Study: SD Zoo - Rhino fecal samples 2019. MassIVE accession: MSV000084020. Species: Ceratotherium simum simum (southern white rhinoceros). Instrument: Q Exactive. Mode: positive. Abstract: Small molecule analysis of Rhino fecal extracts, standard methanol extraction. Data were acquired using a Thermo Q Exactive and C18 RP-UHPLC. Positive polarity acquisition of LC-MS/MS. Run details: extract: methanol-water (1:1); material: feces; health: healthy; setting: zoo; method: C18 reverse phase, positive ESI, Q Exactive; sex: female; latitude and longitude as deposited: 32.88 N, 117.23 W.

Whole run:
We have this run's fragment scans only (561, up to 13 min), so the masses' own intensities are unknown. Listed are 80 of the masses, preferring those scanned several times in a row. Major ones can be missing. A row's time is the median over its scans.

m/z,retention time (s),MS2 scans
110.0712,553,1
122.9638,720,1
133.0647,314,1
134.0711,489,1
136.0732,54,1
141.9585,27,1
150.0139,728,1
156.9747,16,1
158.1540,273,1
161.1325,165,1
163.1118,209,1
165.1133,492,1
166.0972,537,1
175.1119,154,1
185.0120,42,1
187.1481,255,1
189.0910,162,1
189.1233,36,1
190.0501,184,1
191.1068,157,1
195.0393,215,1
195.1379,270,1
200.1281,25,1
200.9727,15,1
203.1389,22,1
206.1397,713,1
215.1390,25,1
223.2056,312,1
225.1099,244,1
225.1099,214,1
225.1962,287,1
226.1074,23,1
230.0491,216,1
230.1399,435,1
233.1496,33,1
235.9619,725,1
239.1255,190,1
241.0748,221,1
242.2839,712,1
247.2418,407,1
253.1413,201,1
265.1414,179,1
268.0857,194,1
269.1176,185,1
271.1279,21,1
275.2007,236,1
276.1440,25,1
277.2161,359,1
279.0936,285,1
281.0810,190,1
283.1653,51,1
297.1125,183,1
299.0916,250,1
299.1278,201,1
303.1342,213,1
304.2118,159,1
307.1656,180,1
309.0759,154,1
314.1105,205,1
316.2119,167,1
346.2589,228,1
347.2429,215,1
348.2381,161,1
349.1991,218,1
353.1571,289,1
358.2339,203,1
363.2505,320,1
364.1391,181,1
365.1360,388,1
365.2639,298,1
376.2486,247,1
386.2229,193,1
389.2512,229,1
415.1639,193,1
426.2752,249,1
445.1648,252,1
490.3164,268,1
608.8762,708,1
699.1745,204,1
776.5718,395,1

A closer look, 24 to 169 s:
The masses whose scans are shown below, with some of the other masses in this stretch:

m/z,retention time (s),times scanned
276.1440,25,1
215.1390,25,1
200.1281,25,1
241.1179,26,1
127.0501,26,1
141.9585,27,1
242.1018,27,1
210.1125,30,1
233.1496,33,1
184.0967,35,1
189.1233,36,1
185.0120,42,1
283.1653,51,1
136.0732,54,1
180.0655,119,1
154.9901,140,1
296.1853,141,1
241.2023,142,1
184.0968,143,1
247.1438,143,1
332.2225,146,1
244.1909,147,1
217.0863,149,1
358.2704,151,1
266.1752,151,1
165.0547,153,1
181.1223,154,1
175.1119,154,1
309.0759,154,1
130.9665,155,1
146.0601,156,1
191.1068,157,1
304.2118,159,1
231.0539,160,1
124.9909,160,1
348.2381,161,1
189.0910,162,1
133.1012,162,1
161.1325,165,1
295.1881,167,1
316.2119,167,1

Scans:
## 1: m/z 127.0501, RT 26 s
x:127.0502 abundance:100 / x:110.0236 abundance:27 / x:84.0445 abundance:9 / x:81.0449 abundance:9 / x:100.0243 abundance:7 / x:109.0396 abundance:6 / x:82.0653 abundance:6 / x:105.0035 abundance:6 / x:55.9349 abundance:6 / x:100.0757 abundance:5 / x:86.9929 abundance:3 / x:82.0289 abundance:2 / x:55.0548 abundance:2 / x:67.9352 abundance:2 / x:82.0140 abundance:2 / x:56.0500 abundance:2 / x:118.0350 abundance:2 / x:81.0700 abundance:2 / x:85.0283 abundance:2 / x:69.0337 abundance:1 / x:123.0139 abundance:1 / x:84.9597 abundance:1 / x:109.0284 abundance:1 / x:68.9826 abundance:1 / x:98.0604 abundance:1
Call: [M+H]+ of C5H6N2O2; best candidate, uncertain: Thymine, Cc1cnc(O)nc1O. Confidence 0.58.
Candidates for C5H6N2O2 [M+H]+, with the chance of each: Thymine, Cc1cnc(O)nc1O, p=0.58; 5-methyl-1,2-dihydropyridazine-3,4-dione, Cc1c[nH][nH]c(=O)c1=O, p=0.11; 6-hydroxy-5-methyl-1H-pyrazin-2-one, Cc1ncc(=O)[nH]c1O, p=0.03; other, p=0.28
Peak assignments: 127.0502 C5H7N2O2+ (precursor); 110.0236 C5H4NO2+ loss of NH3; 109.0396 C5H5N2O+ loss of H2O; 85.0283 C4H5O2+ loss of CH2N2; 84.0445 C4H6NO+ loss of HNCO; 82.0289 C4H4NO+ loss of CH3NO; 81.0449 C4H5N2+ loss of CH2O2; 69.0337 C4H5O+ loss of CH2N2O; 56.0500 C3H6N+ loss of C2HNO2; 55.0548 C4H7+ loss of CN2O2

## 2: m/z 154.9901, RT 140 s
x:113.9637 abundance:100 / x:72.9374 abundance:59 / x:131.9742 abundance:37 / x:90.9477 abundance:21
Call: Likely inorganic or metal-containing ion. Confidence 0.80.

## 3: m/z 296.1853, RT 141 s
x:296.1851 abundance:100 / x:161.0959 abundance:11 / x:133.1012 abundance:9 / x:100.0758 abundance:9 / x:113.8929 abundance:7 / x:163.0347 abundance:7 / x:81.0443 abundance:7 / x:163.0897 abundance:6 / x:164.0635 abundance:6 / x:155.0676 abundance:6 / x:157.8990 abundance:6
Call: Tentative composition C16H26NO4+.

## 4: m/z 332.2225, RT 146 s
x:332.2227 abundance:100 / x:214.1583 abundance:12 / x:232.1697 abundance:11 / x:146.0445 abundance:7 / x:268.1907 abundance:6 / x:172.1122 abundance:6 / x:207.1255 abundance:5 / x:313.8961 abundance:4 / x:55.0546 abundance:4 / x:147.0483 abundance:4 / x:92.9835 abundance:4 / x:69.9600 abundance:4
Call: Tentative composition C20H30NO3+. This scan alone may not settle the call. Confidence 0.80.
Peak assignments: 332.2227 C20H30NO3+ (precursor); 268.1907 C15H26NO3+ loss of C5H4; 232.1697 C15H22NO+; 214.1583 C15H20N+; 207.1255 C12H17NO2+•; 172.1122 C12H14N+; 55.0546 C4H7+

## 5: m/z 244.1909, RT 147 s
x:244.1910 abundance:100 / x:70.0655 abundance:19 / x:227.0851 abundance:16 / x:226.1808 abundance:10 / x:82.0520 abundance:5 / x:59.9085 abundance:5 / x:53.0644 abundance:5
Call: Composition C13H26NO3+; not identified further. This scan alone may not settle the call.

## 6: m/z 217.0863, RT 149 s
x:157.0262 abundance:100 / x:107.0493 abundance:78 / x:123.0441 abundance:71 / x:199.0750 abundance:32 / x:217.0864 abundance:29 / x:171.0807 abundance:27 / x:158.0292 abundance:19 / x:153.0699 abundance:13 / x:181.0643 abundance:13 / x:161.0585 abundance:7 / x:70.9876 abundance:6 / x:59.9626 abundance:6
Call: Tentative composition C13H13O3+. Confidence 0.66.
Peak assignments: 217.0864 C13H13O3+ (precursor); 199.0750 C13H11O2+ loss of H2O; 181.0643 C13H9O+ loss of 2 H2O; 171.0807 C12H11O+ loss of CH2O2; 153.0699 C12H9+ loss of CH2O2 + H2O; 123.0441 C7H7O2+ loss of C6H6O; 107.0493 C7H7O+

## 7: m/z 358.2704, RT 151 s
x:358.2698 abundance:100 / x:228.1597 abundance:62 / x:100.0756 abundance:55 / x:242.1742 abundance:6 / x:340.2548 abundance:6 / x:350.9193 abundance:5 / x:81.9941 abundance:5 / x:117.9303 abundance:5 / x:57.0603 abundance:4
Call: Tentative composition C18H36N3O4+. This scan alone may not settle the call. Confidence 0.85.
Peak assignments: 358.2698 C18H36N3O4+ (precursor); 228.1597 C12H22NO3+; 100.0756 C5H10NO+

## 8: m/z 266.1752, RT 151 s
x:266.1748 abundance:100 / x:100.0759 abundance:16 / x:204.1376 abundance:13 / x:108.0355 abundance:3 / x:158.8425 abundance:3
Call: C15H24NO3+; most likely C15H23NO3 as [M+H]+. No structure assigned. Confidence 0.88.
Candidates for C15H23NO3 [M+H]+, with the chance of each: 1-(2,5-dimethylphenoxy)-3-morpholin-4-ylpropan-2-ol, Cc1ccc(C)c(OCC(O)CN2CCOCC2)c1, p=0.27; other, p=0.73
Peak assignments: 266.1748 C15H24NO3+ (precursor); 204.1376 C13H18NO+ loss of C2H6O2; 100.0759 C5H10NO+

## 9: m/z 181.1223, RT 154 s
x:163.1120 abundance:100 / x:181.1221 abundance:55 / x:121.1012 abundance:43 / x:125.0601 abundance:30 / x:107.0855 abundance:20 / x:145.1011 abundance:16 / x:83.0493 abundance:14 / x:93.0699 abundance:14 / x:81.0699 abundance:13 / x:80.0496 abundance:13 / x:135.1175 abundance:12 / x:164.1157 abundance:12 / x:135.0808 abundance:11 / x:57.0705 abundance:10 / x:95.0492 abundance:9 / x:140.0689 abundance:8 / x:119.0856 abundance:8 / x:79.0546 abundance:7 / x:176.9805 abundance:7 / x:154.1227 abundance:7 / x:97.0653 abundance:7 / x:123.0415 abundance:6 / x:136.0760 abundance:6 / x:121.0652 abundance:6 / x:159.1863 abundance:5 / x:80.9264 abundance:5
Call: C11H17O2+; most likely C11H16O2 as [M+H]+. No structure assigned. Confidence 0.88.
Candidates for C11H16O2 [M+H]+, with the chance of each: Dihydroactinidiolide, CC1(C)CCCC2(C)OC(=O)C=C12, p=0.30; 4-(4-methylpent-3-enyl)-2,3-dihydropyran-6-one, CC(C)=CCCC1=CC(=O)OCC1, p=0.05; other, p=0.65
Peak assignments: 181.1221 C11H17O2+ (precursor); 163.1120 C11H15O+ loss of H2O; 145.1011 C11H13+ loss of 2 H2O; 135.1175 C10H15+ loss of CH2O2; 135.0808 C9H11O+ loss of C2H6O; 125.0601 C7H9O2+ loss of C4H8; 121.1012 C9H13+ loss of C2H4O2; 121.0652 C8H9O+ loss of C3H8O; 119.0856 C9H11+ loss of C2H6O2; 107.0855 C8H11+ loss of C3H6O2; 97.0653 C6H9O+ loss of C5H8O; 95.0492 C6H7O+ loss of C5H10O; 93.0699 C7H9+ loss of C4H8O2; 83.0493 C5H7O+ loss of C6H10O; 81.0699 C6H9+; 79.0546 C6H7+; 57.0705 C4H9+

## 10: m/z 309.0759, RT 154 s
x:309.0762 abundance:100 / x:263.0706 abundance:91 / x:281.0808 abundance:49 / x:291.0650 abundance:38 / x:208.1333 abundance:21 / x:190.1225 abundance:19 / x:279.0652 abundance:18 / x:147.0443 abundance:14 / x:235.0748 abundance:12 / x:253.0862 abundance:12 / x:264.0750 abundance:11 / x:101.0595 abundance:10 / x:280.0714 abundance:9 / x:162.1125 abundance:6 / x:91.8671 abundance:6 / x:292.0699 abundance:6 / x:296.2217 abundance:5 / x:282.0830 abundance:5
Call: C18H13O5+; most likely C18H12O5 as [M+H]+. No structure assigned. Confidence 0.75.
Candidates for C18H12O5 [M+H]+, with the chance of each: 4,9,11-trihydroxy-2-methyl-11H-benzo[b]fluorene-5,10-dione, Cc1cc(O)c2c(c1)C(O)C1=C2C(=O)c2cccc(O)c2C1=O, p=0.06; Lagumycin B, Cc1cc(O)c2c(c1)COC1=C2C(=O)c2cccc(O)c2C1=O, p=0.05; other, p=0.89
Peak assignments: 309.0762 C18H13O5+ (precursor); 291.0650 C18H11O4+ loss of H2O; 281.0808 C17H13O4+ loss of CO; 279.0652 C17H11O4+ loss of CH2O; 263.0706 C17H11O3+ loss of CH2O2; 253.0862 C16H13O3+ loss of C2O2; 235.0748 C16H11O2+ loss of C2H2O3; 147.0443 C9H7O2+

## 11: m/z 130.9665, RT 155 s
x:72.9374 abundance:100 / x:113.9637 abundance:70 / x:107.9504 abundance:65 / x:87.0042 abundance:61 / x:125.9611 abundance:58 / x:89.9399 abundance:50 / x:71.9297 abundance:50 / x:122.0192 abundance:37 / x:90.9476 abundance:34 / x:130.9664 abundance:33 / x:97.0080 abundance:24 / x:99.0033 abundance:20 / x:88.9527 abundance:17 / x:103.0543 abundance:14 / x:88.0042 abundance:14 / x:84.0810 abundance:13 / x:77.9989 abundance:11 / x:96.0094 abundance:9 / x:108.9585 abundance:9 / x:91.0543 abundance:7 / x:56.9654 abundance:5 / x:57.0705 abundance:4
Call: Probably not a sample metabolite as such: iron adduct ion, FeC2H5NO2+. Confidence 0.97.

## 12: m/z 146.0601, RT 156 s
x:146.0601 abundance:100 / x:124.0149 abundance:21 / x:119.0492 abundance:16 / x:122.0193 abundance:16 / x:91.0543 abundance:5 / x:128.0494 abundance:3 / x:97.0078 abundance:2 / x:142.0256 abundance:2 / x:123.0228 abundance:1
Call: Composition C9H8NO+; not identified further.

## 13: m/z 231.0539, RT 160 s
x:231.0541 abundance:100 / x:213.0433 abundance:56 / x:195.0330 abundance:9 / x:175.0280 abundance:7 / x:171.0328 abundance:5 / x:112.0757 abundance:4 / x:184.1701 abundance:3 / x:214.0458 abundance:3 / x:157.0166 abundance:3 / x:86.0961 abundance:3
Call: Likely metal adduct ion. Confidence 0.95.

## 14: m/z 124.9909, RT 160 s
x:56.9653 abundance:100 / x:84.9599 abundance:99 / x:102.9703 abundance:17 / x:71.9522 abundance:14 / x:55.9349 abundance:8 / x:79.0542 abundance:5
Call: Likely inorganic or metal-containing ion. Confidence 0.80.

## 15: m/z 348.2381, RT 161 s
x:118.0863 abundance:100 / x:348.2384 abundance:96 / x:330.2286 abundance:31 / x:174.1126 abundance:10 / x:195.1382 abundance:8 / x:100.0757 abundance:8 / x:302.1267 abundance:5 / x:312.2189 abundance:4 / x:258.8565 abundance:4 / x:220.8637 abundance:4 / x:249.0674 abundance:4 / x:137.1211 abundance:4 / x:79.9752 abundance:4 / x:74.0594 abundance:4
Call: Tentative composition C17H34NO6+. Confidence 0.60.
Peak assignments: 348.2384 C17H34NO6+ (precursor); 330.2286 C17H32NO5+ loss of H2O; 174.1126 C8H16NO3+; 118.0863 C5H12NO2+; 100.0757 C5H10NO+; 74.0594 C3H8NO+

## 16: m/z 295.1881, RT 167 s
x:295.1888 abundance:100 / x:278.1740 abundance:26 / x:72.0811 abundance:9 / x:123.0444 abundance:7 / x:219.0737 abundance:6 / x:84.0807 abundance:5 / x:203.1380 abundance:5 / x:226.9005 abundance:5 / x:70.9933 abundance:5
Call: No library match. No confident formula. By mass alone: 84.0807 C5H10N+, 72.0811 C4H10N+.

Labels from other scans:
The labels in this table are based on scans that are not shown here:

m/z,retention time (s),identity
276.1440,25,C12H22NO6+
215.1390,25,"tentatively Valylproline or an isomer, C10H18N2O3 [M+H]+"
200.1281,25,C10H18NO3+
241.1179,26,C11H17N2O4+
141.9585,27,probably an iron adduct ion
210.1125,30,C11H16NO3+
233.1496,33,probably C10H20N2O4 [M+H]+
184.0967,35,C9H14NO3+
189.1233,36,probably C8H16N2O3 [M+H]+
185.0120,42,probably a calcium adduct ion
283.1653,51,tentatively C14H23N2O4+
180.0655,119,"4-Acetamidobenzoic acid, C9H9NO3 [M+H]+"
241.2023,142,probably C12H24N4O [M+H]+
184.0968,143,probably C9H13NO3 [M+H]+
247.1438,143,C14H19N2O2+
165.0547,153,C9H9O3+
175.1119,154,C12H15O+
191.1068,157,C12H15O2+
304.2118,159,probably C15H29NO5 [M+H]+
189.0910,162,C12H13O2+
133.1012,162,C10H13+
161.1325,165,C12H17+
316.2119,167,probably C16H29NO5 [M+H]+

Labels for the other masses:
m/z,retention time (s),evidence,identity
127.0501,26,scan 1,"tentatively Thymine, C5H6N2O2 [M+H]+"
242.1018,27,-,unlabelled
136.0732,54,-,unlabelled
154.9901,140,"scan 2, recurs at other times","probably an inorganic or metal-containing ion (perhaps background, or a peak's tail)"
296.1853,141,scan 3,tentatively C16H26NO4+
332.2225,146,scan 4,tentatively C20H30NO3+
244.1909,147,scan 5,probably C13H26NO3+
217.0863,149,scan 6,tentatively C13H13O3+
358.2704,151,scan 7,tentatively C18H36N3O4+
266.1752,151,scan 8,probably C15H23NO3 [M+H]+
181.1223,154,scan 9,probably C11H16O2 [M+H]+
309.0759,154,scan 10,probably C18H12O5 [M+H]+
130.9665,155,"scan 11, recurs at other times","probably an iron adduct ion (perhaps background, or a peak's tail)"
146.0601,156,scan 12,probably C9H8NO+
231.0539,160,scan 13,probably a metal adduct ion
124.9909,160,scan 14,probably an inorganic or metal-containing ion
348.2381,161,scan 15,tentatively C17H34NO6+
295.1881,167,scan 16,unlabelled